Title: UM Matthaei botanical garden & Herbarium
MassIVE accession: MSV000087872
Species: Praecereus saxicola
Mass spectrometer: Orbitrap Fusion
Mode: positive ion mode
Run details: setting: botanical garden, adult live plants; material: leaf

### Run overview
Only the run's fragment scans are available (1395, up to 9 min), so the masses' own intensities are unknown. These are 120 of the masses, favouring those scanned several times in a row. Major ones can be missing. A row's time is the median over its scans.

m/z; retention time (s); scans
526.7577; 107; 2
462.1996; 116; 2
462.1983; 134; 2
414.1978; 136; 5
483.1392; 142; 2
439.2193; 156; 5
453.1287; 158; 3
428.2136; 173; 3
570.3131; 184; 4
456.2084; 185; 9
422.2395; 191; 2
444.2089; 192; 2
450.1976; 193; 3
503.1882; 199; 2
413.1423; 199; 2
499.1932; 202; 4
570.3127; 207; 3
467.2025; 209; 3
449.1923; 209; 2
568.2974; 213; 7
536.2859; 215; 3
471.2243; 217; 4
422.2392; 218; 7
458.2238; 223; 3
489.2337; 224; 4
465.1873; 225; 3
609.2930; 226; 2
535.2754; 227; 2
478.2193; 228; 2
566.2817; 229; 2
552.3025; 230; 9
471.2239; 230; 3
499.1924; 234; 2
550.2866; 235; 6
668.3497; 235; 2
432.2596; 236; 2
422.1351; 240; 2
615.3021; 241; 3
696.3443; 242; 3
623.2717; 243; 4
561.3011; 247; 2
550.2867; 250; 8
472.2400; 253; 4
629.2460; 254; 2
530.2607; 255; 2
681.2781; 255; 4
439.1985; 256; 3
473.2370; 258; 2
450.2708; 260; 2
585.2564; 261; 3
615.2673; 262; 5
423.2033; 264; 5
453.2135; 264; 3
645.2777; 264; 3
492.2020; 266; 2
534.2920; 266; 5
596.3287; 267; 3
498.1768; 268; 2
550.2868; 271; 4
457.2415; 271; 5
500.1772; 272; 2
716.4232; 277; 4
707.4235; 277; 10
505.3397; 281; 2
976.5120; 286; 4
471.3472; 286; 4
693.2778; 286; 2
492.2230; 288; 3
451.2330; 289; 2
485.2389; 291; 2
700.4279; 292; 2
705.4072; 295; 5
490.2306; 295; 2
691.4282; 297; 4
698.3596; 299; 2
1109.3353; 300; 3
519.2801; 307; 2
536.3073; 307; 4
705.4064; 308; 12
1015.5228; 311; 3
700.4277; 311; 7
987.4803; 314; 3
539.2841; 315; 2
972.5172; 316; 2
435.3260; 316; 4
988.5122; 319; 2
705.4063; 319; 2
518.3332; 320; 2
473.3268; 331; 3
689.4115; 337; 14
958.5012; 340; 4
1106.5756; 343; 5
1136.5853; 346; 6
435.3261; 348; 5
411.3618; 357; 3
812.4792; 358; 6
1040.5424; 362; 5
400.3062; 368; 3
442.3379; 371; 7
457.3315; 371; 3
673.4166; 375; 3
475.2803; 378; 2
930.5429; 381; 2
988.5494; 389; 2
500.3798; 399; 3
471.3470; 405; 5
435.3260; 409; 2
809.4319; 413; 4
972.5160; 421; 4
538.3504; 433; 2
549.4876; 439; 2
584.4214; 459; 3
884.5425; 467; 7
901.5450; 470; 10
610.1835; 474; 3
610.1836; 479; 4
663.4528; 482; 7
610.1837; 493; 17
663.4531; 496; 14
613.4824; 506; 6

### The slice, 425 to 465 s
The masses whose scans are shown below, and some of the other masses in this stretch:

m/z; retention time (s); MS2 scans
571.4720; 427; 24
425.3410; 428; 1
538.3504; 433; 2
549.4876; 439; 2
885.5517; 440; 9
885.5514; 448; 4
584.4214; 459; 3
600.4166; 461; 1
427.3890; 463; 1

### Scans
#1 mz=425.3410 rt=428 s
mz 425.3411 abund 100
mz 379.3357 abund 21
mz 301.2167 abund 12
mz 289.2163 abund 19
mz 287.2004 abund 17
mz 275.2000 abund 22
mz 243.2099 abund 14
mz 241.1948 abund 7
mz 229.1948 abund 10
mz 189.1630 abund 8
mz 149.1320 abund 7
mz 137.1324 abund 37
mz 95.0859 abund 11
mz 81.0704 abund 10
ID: Composition C29H45O2+; not identified further. (p = 0.99).
Assigned peaks:
m/z 81.0704 C6H9+
m/z 95.0859 C7H11+
m/z 137.1324 C10H17+
m/z 149.1320 C11H17+
m/z 189.1630 C14H21+
m/z 229.1948 C17H25+
m/z 241.1948 C18H25+
m/z 243.2099 C18H27+
m/z 275.2000 C18H27O2+
m/z 287.2004 C19H27O2+
m/z 289.2163 C19H29O2+
m/z 301.2167 C20H29O2+
m/z 379.3357 C28H43+
m/z 425.3411 precursor

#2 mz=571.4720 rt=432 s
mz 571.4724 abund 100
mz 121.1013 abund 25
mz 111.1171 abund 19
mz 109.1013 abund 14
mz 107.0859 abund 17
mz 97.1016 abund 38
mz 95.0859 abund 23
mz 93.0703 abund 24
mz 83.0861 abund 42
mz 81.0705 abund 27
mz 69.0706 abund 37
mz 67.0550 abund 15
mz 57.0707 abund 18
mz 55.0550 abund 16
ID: Ion formula probably C37H63O4+.
Assigned peaks:
m/z 55.0550 C4H7+
m/z 57.0707 C4H9+
m/z 67.0550 C5H7+
m/z 69.0706 C5H9+
m/z 81.0705 C6H9+
m/z 83.0861 C6H11+
m/z 93.0703 C7H9+
m/z 95.0859 C7H11+
m/z 97.1016 C7H13+
m/z 107.0859 C8H11+
m/z 109.1013 C8H13+
m/z 111.1171 C8H15+
m/z 121.1013 C9H13+
m/z 571.4724 precursor

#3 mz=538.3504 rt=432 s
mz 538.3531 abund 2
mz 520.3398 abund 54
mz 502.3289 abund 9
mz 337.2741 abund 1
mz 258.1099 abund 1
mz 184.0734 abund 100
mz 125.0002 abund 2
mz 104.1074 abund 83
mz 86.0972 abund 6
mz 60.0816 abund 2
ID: Lipid LPC 18:1;O (C26H52NO8P, [M+H]+); chains and positions are not fixed. (p = 0.90).
Assigned peaks:
m/z 86.0972 C5H12N+
m/z 104.1074 C5H14NO+
m/z 184.0734 C5H15NO4P+
m/z 502.3289 C26H49NO6P+
m/z 520.3398 C26H51NO7P+
m/z 538.3531 precursor

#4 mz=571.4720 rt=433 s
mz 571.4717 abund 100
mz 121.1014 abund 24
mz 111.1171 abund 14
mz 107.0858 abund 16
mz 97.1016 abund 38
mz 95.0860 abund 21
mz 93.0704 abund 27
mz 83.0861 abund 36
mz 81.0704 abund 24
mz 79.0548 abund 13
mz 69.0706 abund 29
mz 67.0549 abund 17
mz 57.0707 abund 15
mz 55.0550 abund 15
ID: Ion formula probably C37H63O4+.
Assigned peaks:
m/z 55.0550 C4H7+
m/z 57.0707 C4H9+
m/z 67.0549 C5H7+
m/z 69.0706 C5H9+
m/z 79.0548 C6H7+
m/z 81.0704 C6H9+
m/z 83.0861 C6H11+
m/z 93.0704 C7H9+
m/z 95.0860 C7H11+
m/z 97.1016 C7H13+
m/z 107.0858 C8H11+
m/z 111.1171 C8H15+
m/z 121.1014 C9H13+
m/z 571.4717 precursor

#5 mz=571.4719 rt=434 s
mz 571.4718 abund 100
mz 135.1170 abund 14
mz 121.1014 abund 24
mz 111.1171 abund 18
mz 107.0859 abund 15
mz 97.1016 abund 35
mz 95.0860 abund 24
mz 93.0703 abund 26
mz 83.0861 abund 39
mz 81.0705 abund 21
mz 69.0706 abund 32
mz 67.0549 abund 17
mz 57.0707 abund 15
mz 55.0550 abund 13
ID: Ion formula probably C37H63O4+.
Assigned peaks:
m/z 55.0550 C4H7+
m/z 57.0707 C4H9+
m/z 67.0549 C5H7+
m/z 69.0706 C5H9+
m/z 81.0705 C6H9+
m/z 83.0861 C6H11+
m/z 93.0703 C7H9+
m/z 95.0860 C7H11+
m/z 97.1016 C7H13+
m/z 107.0859 C8H11+
m/z 111.1171 C8H15+
m/z 121.1014 C9H13+
m/z 135.1170 C10H15+
m/z 571.4718 precursor

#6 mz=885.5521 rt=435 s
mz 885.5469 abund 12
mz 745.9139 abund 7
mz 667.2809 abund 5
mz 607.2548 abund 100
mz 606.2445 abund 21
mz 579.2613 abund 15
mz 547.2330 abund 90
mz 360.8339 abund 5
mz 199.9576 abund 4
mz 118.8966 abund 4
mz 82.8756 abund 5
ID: [M+H]+ of C55H72N4O6; a weak lead is Pheophytin-b, C=Cc1c(C)c2cc3nc(c4c5[nH]c(cc6nc(cc1[nH]2)C(C=O)=C6CC)c(C)c5C(=O)C4C(=O)OC)C(CCC(=O)OCC=C(C)CCCC(C)CCCC(C)CCCC(C)C)C3C or something close to it. (p = 0.65). Class: Tetrapyrroles and derivatives.
Assigned peaks:
m/z 547.2330 C33H31N4O4+
m/z 579.2613 C34H35N4O5+
m/z 607.2548 C35H35N4O6+
m/z 885.5469 precursor

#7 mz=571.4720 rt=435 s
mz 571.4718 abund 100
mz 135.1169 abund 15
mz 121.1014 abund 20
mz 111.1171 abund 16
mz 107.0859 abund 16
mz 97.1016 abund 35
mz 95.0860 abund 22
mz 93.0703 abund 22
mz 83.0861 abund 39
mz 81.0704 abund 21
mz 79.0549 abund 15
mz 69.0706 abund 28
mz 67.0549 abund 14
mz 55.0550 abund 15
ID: Ion formula probably C37H63O4+.
Assigned peaks:
m/z 55.0550 C4H7+
m/z 67.0549 C5H7+
m/z 69.0706 C5H9+
m/z 79.0549 C6H7+
m/z 81.0704 C6H9+
m/z 83.0861 C6H11+
m/z 93.0703 C7H9+
m/z 95.0860 C7H11+
m/z 97.1016 C7H13+
m/z 107.0859 C8H11+
m/z 111.1171 C8H15+
m/z 121.1014 C9H13+
m/z 135.1169 C10H15+
m/z 571.4718 precursor

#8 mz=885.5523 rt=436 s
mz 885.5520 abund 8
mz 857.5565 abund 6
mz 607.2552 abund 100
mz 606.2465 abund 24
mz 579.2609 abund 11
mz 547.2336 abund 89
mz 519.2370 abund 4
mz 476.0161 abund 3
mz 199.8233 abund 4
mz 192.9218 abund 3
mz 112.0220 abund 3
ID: [M+H]+ of C55H72N4O6; a weak lead is Pheophytin-b, C=Cc1c(C)c2cc3nc(c4c5[nH]c(cc6nc(cc1[nH]2)C(C=O)=C6CC)c(C)c5C(=O)C4C(=O)OC)C(CCC(=O)OCC=C(C)CCCC(C)CCCC(C)CCCC(C)C)C3C or something close to it. (p = 0.67).
Assigned peaks:
m/z 547.2336 C33H31N4O4+
m/z 579.2609 C34H35N4O5+
m/z 606.2465 C35H34N4O6+•
m/z 607.2552 C35H35N4O6+
m/z 857.5565 C54H73N4O5+
m/z 885.5520 precursor

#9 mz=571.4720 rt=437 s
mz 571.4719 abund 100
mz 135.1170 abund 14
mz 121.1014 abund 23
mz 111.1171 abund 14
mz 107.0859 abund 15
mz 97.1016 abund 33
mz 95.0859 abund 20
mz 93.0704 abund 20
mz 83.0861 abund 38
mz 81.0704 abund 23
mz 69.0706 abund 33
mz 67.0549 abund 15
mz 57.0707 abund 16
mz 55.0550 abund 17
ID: Ion formula probably C37H63O4+.
Assigned peaks:
m/z 55.0550 C4H7+
m/z 57.0707 C4H9+
m/z 67.0549 C5H7+
m/z 69.0706 C5H9+
m/z 81.0704 C6H9+
m/z 83.0861 C6H11+
m/z 93.0704 C7H9+
m/z 95.0859 C7H11+
m/z 97.1016 C7H13+
m/z 107.0859 C8H11+
m/z 111.1171 C8H15+
m/z 121.1014 C9H13+
m/z 135.1170 C10H15+
m/z 571.4719 precursor

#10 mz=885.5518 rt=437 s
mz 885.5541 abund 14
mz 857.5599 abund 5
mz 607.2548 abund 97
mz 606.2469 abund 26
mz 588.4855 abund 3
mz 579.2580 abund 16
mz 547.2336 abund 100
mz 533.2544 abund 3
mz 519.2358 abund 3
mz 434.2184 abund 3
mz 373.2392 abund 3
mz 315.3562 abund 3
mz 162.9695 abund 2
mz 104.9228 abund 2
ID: [M+H]+ of C55H72N4O6; a weak lead is Pheophytin-b, C=Cc1c(C)c2cc3nc(c4c5[nH]c(cc6nc(cc1[nH]2)C(C=O)=C6CC)c(C)c5C(=O)C4C(=O)OC)C(CCC(=O)OCC=C(C)CCCC(C)CCCC(C)CCCC(C)C)C3C or something close to it. (p = 0.66). Class: Tetrapyrroles and derivatives.
Assigned peaks:
m/z 547.2336 C33H31N4O4+
m/z 606.2469 C35H34N4O6+•
m/z 607.2548 C35H35N4O6+
m/z 857.5599 C54H73N4O5+
m/z 885.5541 precursor

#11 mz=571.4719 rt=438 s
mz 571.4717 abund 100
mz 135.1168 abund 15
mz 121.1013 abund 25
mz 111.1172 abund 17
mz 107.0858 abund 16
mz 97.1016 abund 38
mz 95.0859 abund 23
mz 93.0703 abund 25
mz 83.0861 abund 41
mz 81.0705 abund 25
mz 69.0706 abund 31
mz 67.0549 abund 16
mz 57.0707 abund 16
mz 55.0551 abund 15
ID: Ion formula probably C37H63O4+.
Assigned peaks:
m/z 55.0551 C4H7+
m/z 57.0707 C4H9+
m/z 67.0549 C5H7+
m/z 69.0706 C5H9+
m/z 81.0705 C6H9+
m/z 83.0861 C6H11+
m/z 93.0703 C7H9+
m/z 95.0859 C7H11+
m/z 97.1016 C7H13+
m/z 107.0858 C8H11+
m/z 111.1172 C8H15+
m/z 121.1013 C9H13+
m/z 135.1168 C10H15+
m/z 571.4717 precursor

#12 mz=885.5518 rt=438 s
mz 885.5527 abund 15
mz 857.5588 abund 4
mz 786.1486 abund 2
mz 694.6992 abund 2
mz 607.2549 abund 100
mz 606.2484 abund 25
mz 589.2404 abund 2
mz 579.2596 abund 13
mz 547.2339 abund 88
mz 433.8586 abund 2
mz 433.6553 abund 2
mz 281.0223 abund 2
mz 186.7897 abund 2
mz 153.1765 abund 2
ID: [M+H]+ of C55H72N4O6; a weak lead is Pheophytin-b, C=Cc1c(C)c2cc3nc(c4c5[nH]c(cc6nc(cc1[nH]2)C(C=O)=C6CC)c(C)c5C(=O)C4C(=O)OC)C(CCC(=O)OCC=C(C)CCCC(C)CCCC(C)CCCC(C)C)C3C or something close to it. (p = 0.66). Class: Tetrapyrroles and derivatives.
Assigned peaks:
m/z 547.2339 C33H31N4O4+
m/z 579.2596 C34H35N4O5+
m/z 606.2484 C35H34N4O6+•
m/z 607.2549 C35H35N4O6+
m/z 857.5588 C54H73N4O5+
m/z 885.5527 precursor

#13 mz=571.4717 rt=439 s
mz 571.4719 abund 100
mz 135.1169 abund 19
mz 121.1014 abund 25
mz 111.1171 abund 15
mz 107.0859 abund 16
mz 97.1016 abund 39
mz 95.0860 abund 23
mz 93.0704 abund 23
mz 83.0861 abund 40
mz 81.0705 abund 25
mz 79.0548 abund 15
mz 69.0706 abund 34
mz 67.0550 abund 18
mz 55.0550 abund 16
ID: Ion formula probably C37H63O4+.
Assigned peaks:
m/z 55.0550 C4H7+
m/z 67.0550 C5H7+
m/z 69.0706 C5H9+
m/z 79.0548 C6H7+
m/z 81.0705 C6H9+
m/z 83.0861 C6H11+
m/z 93.0704 C7H9+
m/z 95.0860 C7H11+
m/z 97.1016 C7H13+
m/z 107.0859 C8H11+
m/z 111.1171 C8H15+
m/z 121.1014 C9H13+
m/z 135.1169 C10H15+
m/z 571.4719 precursor

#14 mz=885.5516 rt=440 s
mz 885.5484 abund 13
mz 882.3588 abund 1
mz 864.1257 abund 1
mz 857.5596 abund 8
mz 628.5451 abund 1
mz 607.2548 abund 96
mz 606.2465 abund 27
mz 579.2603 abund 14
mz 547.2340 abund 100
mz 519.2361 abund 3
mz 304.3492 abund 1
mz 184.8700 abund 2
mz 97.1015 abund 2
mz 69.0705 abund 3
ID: [M+H]+ of C55H72N4O6; a weak lead is Pheophytin-b, C=Cc1c(C)c2cc3nc(c4c5[nH]c(cc6nc(cc1[nH]2)C(C=O)=C6CC)c(C)c5C(=O)C4C(=O)OC)C(CCC(=O)OCC=C(C)CCCC(C)CCCC(C)CCCC(C)C)C3C or something close to it. (p = 0.67). Class: Tetrapyrroles and derivatives.
Assigned peaks:
m/z 547.2340 C33H31N4O4+
m/z 579.2603 C34H35N4O5+
m/z 606.2465 C35H34N4O6+•
m/z 607.2548 C35H35N4O6+
m/z 857.5596 C54H73N4O5+
m/z 885.5484 precursor

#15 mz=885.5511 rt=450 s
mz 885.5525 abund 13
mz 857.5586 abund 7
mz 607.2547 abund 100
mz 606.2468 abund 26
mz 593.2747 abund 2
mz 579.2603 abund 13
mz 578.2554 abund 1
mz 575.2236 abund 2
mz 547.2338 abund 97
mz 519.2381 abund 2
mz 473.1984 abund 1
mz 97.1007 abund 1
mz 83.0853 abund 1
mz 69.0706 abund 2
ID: [M+H]+ of C55H72N4O6; a weak lead is Pheophytin-b, C=Cc1c(C)c2cc3nc(c4c5[nH]c(cc6nc(cc1[nH]2)C(C=O)=C6CC)c(C)c5C(=O)C4C(=O)OC)C(CCC(=O)OCC=C(C)CCCC(C)CCCC(C)CCCC(C)C)C3C or something close to it. (p = 0.67). Class: Tetrapyrroles and derivatives.
Assigned peaks:
m/z 547.2338 C33H31N4O4+
m/z 579.2603 C34H35N4O5+
m/z 606.2468 C35H34N4O6+•
m/z 607.2547 C35H35N4O6+
m/z 857.5586 C54H73N4O5+
m/z 885.5525 precursor

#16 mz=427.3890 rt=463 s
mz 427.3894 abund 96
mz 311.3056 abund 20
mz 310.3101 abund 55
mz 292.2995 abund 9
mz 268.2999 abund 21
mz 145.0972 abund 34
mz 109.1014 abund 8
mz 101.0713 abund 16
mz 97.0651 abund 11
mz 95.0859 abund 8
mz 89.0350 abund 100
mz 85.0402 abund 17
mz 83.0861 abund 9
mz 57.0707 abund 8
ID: Ion formula probably C25H51N2O3+. (p = 0.57).
Assigned peaks:
m/z 57.0707 C4H9+
m/z 83.0861 C6H11+
m/z 85.0402 C3H5N2O+
m/z 89.0350 C2H5N2O2+
m/z 95.0859 C7H11+
m/z 97.0651 C6H9O+
m/z 101.0713 C4H9N2O+
m/z 109.1014 C8H13+
m/z 145.0972 C6H13N2O2+
m/z 268.2999 C18H38N+
m/z 292.2995 C20H38N+
m/z 310.3101 C20H40NO+
m/z 311.3056 C19H39N2O+
m/z 427.3894 precursor

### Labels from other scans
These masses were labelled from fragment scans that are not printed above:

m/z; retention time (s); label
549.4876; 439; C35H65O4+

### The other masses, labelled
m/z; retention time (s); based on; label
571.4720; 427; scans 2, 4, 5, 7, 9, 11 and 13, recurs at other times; tentatively C37H63O4+ (perhaps background, or a peak's tail)
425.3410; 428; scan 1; C29H45O2+
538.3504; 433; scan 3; LPC 18:1;O, C26H52NO8P [M+H]+
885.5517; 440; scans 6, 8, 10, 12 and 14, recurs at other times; tentatively Pheophytin-b or an isomer, C55H72N4O6 [M+H]+ (perhaps background, or a peak's tail)
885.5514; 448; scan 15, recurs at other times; tentatively Pheophytin-b or an isomer, C55H72N4O6 [M+H]+ (perhaps background, or a peak's tail)
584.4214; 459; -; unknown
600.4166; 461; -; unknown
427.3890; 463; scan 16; tentatively C25H51N2O3+